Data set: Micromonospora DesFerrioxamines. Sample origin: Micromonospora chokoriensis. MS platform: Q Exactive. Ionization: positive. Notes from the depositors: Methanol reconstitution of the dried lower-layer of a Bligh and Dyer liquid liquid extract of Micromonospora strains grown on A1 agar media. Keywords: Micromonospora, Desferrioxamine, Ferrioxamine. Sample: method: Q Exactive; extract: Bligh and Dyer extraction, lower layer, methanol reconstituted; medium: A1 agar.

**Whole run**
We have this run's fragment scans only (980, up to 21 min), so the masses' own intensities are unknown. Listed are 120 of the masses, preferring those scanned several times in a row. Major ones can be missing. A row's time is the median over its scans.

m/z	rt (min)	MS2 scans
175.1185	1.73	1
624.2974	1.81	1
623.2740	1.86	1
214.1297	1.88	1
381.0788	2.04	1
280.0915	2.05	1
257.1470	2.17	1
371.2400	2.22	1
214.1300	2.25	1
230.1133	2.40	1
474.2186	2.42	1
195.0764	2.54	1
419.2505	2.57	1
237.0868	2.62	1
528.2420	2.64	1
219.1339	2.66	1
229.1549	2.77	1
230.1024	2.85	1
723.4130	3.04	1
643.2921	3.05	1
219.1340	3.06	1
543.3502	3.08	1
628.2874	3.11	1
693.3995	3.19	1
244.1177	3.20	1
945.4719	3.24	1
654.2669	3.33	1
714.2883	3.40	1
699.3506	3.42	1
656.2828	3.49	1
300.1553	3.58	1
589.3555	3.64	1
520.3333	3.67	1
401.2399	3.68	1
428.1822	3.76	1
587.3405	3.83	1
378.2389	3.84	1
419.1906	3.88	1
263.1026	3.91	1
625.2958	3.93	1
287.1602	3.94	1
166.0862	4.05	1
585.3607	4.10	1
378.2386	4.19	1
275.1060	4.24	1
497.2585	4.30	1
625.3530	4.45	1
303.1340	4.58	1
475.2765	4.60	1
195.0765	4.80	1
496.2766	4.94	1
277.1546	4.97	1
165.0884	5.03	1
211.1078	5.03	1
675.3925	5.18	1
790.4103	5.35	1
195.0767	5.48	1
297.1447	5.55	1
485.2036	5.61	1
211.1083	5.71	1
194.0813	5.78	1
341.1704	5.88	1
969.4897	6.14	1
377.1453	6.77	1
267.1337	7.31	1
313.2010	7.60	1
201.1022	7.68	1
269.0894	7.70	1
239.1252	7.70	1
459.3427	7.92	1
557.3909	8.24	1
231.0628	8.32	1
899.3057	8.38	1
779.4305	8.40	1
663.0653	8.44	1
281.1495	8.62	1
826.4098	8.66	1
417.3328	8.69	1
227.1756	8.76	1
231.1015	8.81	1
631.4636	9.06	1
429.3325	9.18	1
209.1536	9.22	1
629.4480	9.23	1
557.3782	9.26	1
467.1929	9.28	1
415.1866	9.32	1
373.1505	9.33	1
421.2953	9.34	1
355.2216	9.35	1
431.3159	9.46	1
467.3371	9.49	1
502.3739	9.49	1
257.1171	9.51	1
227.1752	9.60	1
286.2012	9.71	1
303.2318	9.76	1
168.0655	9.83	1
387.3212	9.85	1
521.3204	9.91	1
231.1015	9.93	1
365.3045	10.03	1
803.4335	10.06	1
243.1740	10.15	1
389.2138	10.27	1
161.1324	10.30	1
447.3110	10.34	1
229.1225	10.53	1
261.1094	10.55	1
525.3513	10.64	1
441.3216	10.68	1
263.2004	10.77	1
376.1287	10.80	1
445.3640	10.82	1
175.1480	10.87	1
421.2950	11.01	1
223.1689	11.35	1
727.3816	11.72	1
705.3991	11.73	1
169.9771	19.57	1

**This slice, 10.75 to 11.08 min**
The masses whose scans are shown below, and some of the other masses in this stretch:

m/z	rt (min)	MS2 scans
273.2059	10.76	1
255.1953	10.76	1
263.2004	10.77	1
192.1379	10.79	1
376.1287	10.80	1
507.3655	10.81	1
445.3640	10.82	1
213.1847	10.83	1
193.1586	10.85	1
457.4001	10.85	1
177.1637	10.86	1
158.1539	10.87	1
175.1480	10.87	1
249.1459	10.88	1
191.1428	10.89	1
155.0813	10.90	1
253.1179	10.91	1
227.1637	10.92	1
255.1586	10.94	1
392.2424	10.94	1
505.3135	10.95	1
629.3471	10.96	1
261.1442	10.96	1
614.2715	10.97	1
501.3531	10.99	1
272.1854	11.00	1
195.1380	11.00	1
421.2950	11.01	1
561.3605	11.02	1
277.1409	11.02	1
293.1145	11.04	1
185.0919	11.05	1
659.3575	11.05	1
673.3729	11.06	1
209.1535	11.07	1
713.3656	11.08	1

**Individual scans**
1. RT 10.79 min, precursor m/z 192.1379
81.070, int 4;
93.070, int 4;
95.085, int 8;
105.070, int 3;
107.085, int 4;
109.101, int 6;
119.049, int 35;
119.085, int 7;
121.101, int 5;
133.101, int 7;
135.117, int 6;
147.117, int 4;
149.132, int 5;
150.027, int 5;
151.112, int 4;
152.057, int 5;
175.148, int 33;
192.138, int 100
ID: Ion formula C12H18NO+; adduct and structure open. Confidence 1.00.
Fragment ions: 81.070 C6H9+; 93.070 C7H9+; 95.085 C7H11+; 105.070 C8H9+; 107.085 C8H11+; 109.101 C8H13+; 119.049 C8H7O+; 119.085 C9H11+; 121.101 C9H13+; 133.101 C10H13+; 135.117 C10H15+; 147.117 C11H15+; 149.132 C11H17+; 151.112 C10H15O+; 192.138 precursor

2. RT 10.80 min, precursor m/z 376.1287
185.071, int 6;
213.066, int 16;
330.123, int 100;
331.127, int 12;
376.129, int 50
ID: Likely formula C21H17N3O4 ([M+H]+, ion C21H18N3O4+). Confidence 0.96.
Chance of each structure for C21H17N3O4 [M+H]+: O=C(NC(Cc1ccc(O)cc1)C(=O)O)c1nccc2c1[nH]c1ccccc12 (in silico) 0.16; O=C(NC(Cc1ccc(O)cc1)C(=O)O)c1cc2c(cn1)[nH]c1ccccc12 0.11; other 0.73
Fragment ions: 185.071 C11H9N2O+; 213.066 C12H9N2O2+; 330.123 C20H16N3O2+; 376.129 precursor

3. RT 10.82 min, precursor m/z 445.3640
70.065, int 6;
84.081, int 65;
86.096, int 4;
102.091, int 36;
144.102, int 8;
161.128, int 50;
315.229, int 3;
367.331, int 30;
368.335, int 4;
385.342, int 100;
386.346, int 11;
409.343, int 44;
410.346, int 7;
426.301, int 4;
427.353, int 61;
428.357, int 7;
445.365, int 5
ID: Likely formula C24H48N2O5 ([M+H]+, ion C24H49N2O5+). Confidence 0.91.
Fragment ions: 70.065 C4H8N+; 84.081 C5H10N+; 102.091 C5H12NO+; 144.102 C7H14NO2+; 161.128 C7H17N2O2+; 367.331 C22H43N2O2+; 385.342 C22H45N2O3+; 409.343 C24H45N2O3+; 427.353 C24H47N2O4+; 445.365 precursor

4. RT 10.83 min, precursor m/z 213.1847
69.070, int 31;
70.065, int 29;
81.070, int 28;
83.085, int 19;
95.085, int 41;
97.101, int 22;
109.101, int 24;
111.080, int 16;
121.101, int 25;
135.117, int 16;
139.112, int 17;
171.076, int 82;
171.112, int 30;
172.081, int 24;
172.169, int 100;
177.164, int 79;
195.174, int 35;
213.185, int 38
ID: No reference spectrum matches. Formula: undetermined. Mass differences fit H2O to 195.174, 2 H2O to 177.164. Fragments with one fitting formula: 172.169 C10H22NO+, 139.112 C9H15O+, 111.080 C7H11O+, 109.101 C8H13+, 97.101 C7H13+, 95.085 C7H11+, 83.085 C6H11+, 81.070 C6H9+, 69.070 C5H9+.

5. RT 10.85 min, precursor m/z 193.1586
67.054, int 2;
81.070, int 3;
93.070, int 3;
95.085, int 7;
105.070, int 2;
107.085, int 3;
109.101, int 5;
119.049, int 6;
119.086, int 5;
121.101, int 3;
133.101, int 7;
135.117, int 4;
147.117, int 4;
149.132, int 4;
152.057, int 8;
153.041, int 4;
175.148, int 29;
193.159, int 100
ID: Ion formula C13H21O+; adduct and structure open. Confidence 1.00.
Fragment ions: 67.054 C5H7+; 81.070 C6H9+; 93.070 C7H9+; 95.085 C7H11+; 105.070 C8H9+; 107.085 C8H11+; 109.101 C8H13+; 119.086 C9H11+; 121.101 C9H13+; 133.101 C10H13+; 135.117 C10H15+; 147.117 C11H15+; 149.132 C11H17+; 175.148 C13H19+; 193.159 precursor

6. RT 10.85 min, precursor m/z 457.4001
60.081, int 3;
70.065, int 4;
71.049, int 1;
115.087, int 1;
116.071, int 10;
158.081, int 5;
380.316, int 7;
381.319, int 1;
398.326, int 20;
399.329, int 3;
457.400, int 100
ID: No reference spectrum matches. Candidate ion formulas, none certain: C26H53N2O4+ 0.70. Top candidate: [M+H]+ of C26H52N2O4. If C26H53N2O4+: peaks explained: 398.326 C23H44NO4+, 380.316 C23H42NO3+, 158.081 C7H12NO3+, 116.071 C5H10NO2+, 115.087 C5H11N2O+, 71.049 C4H7O+, 70.065 C4H8N+, 60.081 C3H10N+. Mass differences fit C3H9N to 398.326.

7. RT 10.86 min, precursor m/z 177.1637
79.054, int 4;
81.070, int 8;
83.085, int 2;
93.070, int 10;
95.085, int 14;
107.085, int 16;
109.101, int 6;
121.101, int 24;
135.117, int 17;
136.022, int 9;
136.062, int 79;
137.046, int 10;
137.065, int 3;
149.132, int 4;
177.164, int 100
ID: Ion formula C13H21+; adduct and structure open.

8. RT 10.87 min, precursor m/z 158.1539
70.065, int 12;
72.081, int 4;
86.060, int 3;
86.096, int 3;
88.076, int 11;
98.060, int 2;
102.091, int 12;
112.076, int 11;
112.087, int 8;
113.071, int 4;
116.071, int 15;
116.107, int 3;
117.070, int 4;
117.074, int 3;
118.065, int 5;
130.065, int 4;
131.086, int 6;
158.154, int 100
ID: Tentative composition C9H20NO+.

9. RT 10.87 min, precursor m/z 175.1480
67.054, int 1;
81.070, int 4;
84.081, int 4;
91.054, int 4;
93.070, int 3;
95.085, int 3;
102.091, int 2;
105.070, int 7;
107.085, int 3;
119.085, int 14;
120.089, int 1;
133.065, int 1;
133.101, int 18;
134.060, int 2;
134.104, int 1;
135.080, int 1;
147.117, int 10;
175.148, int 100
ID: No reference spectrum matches. Formula: undetermined. Mass differences fit C2H4 to 147.117, C3H6 to 133.101, C4H8 to 119.085, C5H8 to 107.085. Fragments with one fitting formula: 147.117 C11H15+, 133.101 C10H13+, 119.085 C9H11+, 107.085 C8H11+, 105.070 C8H9+, 95.085 C7H11+, 93.070 C7H9+, 91.054 C7H7+, 81.070 C6H9+, 67.054 C5H7+. Commonly read as 91.054 (benzyl or tropylium), though other structures fit.

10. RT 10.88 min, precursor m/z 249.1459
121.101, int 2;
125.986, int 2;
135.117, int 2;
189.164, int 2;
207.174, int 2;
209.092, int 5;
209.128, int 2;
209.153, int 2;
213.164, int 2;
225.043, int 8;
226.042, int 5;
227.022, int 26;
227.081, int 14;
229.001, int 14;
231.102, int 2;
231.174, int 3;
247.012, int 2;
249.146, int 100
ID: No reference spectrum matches. Formula: undetermined. Fragments with one fitting formula: 135.117 C10H15+, 121.101 C9H13+.

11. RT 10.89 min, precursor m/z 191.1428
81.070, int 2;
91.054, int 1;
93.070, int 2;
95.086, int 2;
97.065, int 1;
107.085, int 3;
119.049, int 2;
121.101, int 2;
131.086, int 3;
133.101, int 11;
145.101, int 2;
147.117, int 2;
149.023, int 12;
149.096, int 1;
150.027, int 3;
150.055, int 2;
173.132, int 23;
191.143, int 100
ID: Ion formula C13H19O+; adduct and structure open. Confidence 1.00.
Fragment ions: 81.070 C6H9+; 91.054 C7H7+; 93.070 C7H9+; 95.086 C7H11+; 97.065 C6H9O+; 107.085 C8H11+; 119.049 C8H7O+; 121.101 C9H13+; 131.086 C10H11+; 133.101 C10H13+; 145.101 C11H13+; 147.117 C11H15+; 149.096 C10H13O+; 173.132 C13H17+; 191.143 precursor

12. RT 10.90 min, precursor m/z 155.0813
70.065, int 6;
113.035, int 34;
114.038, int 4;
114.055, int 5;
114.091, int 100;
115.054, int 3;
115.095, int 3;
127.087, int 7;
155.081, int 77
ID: Ion formula C7H11N2O2+; adduct and structure open.

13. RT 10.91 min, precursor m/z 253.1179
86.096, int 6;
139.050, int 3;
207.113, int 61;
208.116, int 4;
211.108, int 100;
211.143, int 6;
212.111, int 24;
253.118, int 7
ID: Likely formula C12H16N2O4 ([M+H]+, ion C12H17N2O4+). Confidence 0.79.
Fragment ions: 86.096 C5H12N+; 207.113 C11H15N2O2+; 211.108 C10H15N2O3+; 253.118 precursor

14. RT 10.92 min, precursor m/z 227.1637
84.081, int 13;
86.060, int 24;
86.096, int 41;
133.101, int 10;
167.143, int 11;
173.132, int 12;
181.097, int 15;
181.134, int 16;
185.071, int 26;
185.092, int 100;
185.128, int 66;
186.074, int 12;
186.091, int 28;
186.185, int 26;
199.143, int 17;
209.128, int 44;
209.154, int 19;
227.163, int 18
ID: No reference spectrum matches. Formula: undetermined. Mass differences fit H2O to 209.154, 3 H2O to 173.132, C2H4O2 to 167.143. Fragments with one fitting formula: 167.143 C11H19O+.

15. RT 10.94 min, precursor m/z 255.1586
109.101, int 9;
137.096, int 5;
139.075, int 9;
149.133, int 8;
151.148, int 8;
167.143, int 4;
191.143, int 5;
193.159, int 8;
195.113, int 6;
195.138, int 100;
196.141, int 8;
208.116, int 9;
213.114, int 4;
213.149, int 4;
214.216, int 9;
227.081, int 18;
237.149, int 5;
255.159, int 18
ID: Likely formula C14H22O4 ([M+H]+, ion C14H23O4+). Confidence 0.88.
Fragment ions: 109.101 C8H13+; 137.096 C9H13O+; 139.075 C8H11O2+; 149.133 C11H17+; 151.148 C11H19+; 167.143 C11H19O+; 191.143 C13H19O+; 193.159 C13H21O+; 195.138 C12H19O2+; 237.149 C14H21O3+; 255.159 precursor

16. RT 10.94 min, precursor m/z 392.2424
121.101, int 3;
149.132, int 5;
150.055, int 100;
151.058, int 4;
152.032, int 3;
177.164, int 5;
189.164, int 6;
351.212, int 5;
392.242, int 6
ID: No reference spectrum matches. Candidate ion formulas, none certain: C22H34NO5+ 0.54. Top candidate: [M+NH4]+ of C22H30O5. If C22H34NO5+: assigned ions: 189.164 C14H21+, 177.164 C13H21+, 150.055 C8H8NO2+, 149.132 C11H17+.

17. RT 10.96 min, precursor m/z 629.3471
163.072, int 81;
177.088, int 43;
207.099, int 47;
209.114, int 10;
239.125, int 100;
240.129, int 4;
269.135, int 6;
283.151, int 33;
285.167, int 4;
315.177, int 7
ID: Tentative composition C26H50N6NaO10+. This ion alone may not settle the call. Confidence 0.79.

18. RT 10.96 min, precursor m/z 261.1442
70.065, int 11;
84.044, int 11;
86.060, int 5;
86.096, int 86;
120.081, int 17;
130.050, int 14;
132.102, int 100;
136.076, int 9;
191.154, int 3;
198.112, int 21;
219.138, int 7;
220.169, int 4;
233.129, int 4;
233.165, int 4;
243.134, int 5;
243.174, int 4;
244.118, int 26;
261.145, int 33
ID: Tentatively 2-[[(4S)-4-amino-4-carboxybutanoyl]amino]hexanoic acid, CCCCC(NC(=O)CCC(N)C(=O)O)C(=O)O or a related isomer (C11H20N2O5, [M+H]+). Confidence 0.51.
Fragment ions: 70.065 C4H8N+; 84.044 C4H6NO+; 86.060 C4H8NO+; 86.096 C5H12N+; 120.081 C8H10N+; 130.050 C5H8NO3+; 132.102 C6H14NO2+; 136.076 C8H10NO+; 198.112 C10H16NO3+; 243.134 C11H19N2O4+; 244.118 C11H18NO5+; 261.145 precursor

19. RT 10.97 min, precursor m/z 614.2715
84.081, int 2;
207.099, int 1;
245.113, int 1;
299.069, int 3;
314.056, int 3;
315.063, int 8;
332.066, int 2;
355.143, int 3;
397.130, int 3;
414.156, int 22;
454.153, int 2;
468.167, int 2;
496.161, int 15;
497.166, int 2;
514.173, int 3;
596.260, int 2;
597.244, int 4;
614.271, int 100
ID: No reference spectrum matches. Formula: undetermined. Fragments with one fitting formula: 84.081 C5H10N+.

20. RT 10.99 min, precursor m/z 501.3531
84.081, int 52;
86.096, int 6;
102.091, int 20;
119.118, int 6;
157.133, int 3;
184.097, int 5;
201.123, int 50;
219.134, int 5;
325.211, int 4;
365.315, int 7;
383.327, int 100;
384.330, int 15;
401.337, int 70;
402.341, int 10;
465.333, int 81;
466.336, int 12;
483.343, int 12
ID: Likely formula C26H48N2O7 ([M+H]+, ion C26H49N2O7+). Confidence 0.92. Likely class: Fatty Acyls.
Chance of each structure for C26H48N2O7 [M+H]+: O=C(O)CCCCCCCCCCCCCCCC(=O)NCCCCCN(O)C(=O)CCC(=O)O (in silico) 0.13; other 0.87
Fragment ions: 84.081 C5H10N+; 86.096 C5H12N+; 102.091 C5H12NO+; 119.118 C5H15N2O+; 184.097 C9H14NO3+; 201.123 C9H17N2O3+; 219.134 C9H19N2O4+; 365.315 C22H41N2O2+; 383.327 C22H43N2O3+; 401.337 C22H45N2O4+; 465.333 C26H45N2O5+; 483.343 C26H47N2O6+

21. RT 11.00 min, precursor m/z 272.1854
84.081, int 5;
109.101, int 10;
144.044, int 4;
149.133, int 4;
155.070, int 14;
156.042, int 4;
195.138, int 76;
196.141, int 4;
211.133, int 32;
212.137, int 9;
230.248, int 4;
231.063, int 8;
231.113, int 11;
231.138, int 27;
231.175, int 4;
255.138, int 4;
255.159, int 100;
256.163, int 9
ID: Comes out with scan 15, and the two masses fit one molecule, C14H22O4, as [M+H]+ there and [M+NH4]+ here. The ion is then C14H26NO4+.
Fragment ions: 109.101 C8H13+; 155.070 C8H11O3+; 195.138 C12H19O2+; 211.133 C12H19O3+; 255.159 C14H23O4+

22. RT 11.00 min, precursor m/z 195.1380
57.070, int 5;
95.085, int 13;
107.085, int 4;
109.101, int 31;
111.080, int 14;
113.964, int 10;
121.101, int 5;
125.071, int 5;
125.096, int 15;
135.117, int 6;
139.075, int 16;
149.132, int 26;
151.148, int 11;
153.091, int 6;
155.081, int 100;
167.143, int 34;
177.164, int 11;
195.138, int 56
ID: Ion formula C12H19O2+; adduct and structure open. Confidence 1.00.
Fragment ions: 57.070 C4H9+; 95.085 C7H11+; 107.085 C8H11+; 109.101 C8H13+; 111.080 C7H11O+; 121.101 C9H13+; 125.096 C8H13O+; 135.117 C10H15+; 139.075 C8H11O2+; 149.132 C11H17+; 151.148 C11H19+; 153.091 C9H13O2+; 167.143 C11H19O+; 195.138 precursor

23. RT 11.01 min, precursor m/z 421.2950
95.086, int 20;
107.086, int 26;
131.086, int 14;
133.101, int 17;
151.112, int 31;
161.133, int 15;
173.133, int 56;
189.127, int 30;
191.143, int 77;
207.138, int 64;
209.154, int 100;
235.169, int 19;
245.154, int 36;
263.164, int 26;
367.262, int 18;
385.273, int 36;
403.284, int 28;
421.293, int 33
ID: Ion formula C25H41O5+; adduct and structure open. Confidence 0.97.
Fragment ions: 95.086 C7H11+; 107.086 C8H11+; 131.086 C10H11+; 133.101 C10H13+; 151.112 C10H15O+; 161.133 C12H17+; 173.133 C13H17+; 189.127 C13H17O+; 191.143 C13H19O+; 207.138 C13H19O2+; 209.154 C13H21O2+; 235.169 C15H23O2+; 245.154 C16H21O2+; 263.164 C16H23O3+; 367.262 C25H35O2+; 385.273 C25H37O3+; 403.284 C25H39O4+; 421.293 precursor

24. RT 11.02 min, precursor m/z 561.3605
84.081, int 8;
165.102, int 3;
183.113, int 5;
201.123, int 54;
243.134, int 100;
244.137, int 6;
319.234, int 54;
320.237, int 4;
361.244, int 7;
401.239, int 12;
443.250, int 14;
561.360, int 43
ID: Neutral formula C25H48N6O8 ([M+H]+); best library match deferoxamine, SMILES CC(=O)N(O)CCCCCNC(=O)CCC(=O)N(O)CCCCCNC(=O)CCC(=O)N(O)CCCCCN.
Fragment ions: 84.081 C5H10N+; 165.102 C9H13N2O+; 183.113 C9H15N2O2+; 201.123 C9H17N2O3+; 243.134 C11H19N2O4+; 319.234 C14H31N4O4+; 361.244 C16H33N4O5+; 401.239 C18H33N4O6+; 443.250 C20H35N4O7+; 561.360 precursor

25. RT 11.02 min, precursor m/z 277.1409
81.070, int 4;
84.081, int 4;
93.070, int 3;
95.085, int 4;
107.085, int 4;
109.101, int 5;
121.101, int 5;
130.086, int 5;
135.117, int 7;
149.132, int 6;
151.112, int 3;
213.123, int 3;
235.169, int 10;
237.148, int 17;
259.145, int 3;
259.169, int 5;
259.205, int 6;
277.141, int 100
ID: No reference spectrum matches. Formula: undetermined. Fragments with one fitting formula: 151.112 C10H15O+, 149.132 C11H17+, 135.117 C10H15+, 130.086 C6H12NO2+, 121.101 C9H13+, 109.101 C8H13+, 107.085 C8H11+, 95.085 C7H11+, 93.070 C7H9+, 84.081 C5H10N+, 81.070 C6H9+. Commonly read as 84.081 (lysine or pipecolate immonium), though other structures fit.

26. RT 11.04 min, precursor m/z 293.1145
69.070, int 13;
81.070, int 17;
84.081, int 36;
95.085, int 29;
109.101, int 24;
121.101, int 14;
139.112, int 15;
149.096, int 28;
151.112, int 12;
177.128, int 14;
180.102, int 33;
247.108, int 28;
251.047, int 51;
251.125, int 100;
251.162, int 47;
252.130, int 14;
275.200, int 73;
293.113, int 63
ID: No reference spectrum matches. Formula: undetermined. Fragments with one fitting formula: 151.112 C10H15O+, 149.096 C10H13O+, 139.112 C9H15O+, 121.101 C9H13+, 109.101 C8H13+, 95.085 C7H11+, 84.081 C5H10N+, 81.070 C6H9+, 69.070 C5H9+. Commonly read as 84.081 (lysine or pipecolate immonium), though other structures fit.

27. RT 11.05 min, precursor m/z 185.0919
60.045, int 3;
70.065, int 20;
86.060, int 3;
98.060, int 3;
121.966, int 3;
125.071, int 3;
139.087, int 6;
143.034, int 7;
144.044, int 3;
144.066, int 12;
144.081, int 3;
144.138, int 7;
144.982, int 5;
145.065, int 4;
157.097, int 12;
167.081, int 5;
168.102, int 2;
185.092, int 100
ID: Ion formula C8H13N2O3+; adduct and structure open. Confidence 1.00.
Fragment ions: 60.045 C2H6NO+; 70.065 C4H8N+; 86.060 C4H8NO+; 98.060 C5H8NO+; 125.071 C6H9N2O+; 139.087 C7H11N2O+; 144.066 C6H10NO3+; 157.097 C7H13N2O2+; 167.081 C8H11N2O2+; 185.092 precursor

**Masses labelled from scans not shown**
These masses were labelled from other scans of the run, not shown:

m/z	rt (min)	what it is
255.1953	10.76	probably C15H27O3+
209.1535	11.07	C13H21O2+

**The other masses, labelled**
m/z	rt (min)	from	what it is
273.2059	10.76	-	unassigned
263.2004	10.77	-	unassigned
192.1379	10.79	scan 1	C12H18NO+
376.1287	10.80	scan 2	probably C21H17N3O4 [M+H]+
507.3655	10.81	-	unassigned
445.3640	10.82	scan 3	probably C24H48N2O5 [M+H]+
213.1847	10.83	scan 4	unassigned
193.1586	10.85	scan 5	C13H21O+
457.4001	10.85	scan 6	unassigned
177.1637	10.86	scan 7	probably C13H21+
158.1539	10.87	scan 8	tentatively C9H20NO+
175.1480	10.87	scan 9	unassigned
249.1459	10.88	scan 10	unassigned
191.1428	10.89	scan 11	C13H19O+
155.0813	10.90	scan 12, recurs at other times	probably C7H11N2O2+ (perhaps background, or a peak's tail)
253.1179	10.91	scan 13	probably C12H16N2O4 [M+H]+
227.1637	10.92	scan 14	unassigned
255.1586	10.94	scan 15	probably C14H22O4 [M+H]+
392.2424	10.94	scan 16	unassigned
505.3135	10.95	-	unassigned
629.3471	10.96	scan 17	tentatively C26H50N6NaO10+
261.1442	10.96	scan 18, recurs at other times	tentatively 2-[[(4S)-4-amino-4-carboxybutanoyl]amino]hexanoic acid or an isomer, C11H20N2O5 [M+H]+ (perhaps background, or a peak's tail)
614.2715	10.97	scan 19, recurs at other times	unassigned (perhaps background, or a peak's tail)
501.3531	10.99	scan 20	probably C26H48N2O7 [M+H]+
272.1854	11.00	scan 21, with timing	probably [M+NH4]+ of the molecule that gives 255.1586 (C14H22O4)
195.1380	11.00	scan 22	C12H19O2+
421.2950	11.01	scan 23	C25H41O5+
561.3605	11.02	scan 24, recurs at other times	putatively deferoxamine, C25H48N6O8 [M+H]+ (perhaps background, or a peak's tail)
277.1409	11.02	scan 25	unassigned
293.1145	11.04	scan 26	unassigned
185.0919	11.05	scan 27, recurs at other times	C8H13N2O3+ (perhaps background, or a peak's tail)
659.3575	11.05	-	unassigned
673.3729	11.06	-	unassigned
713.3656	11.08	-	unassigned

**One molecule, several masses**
- At 10.94 min, 2 masses probably come from one molecule, C14H22O4: 255.1586 [M+H]+ and 272.1854 [M+NH4]+.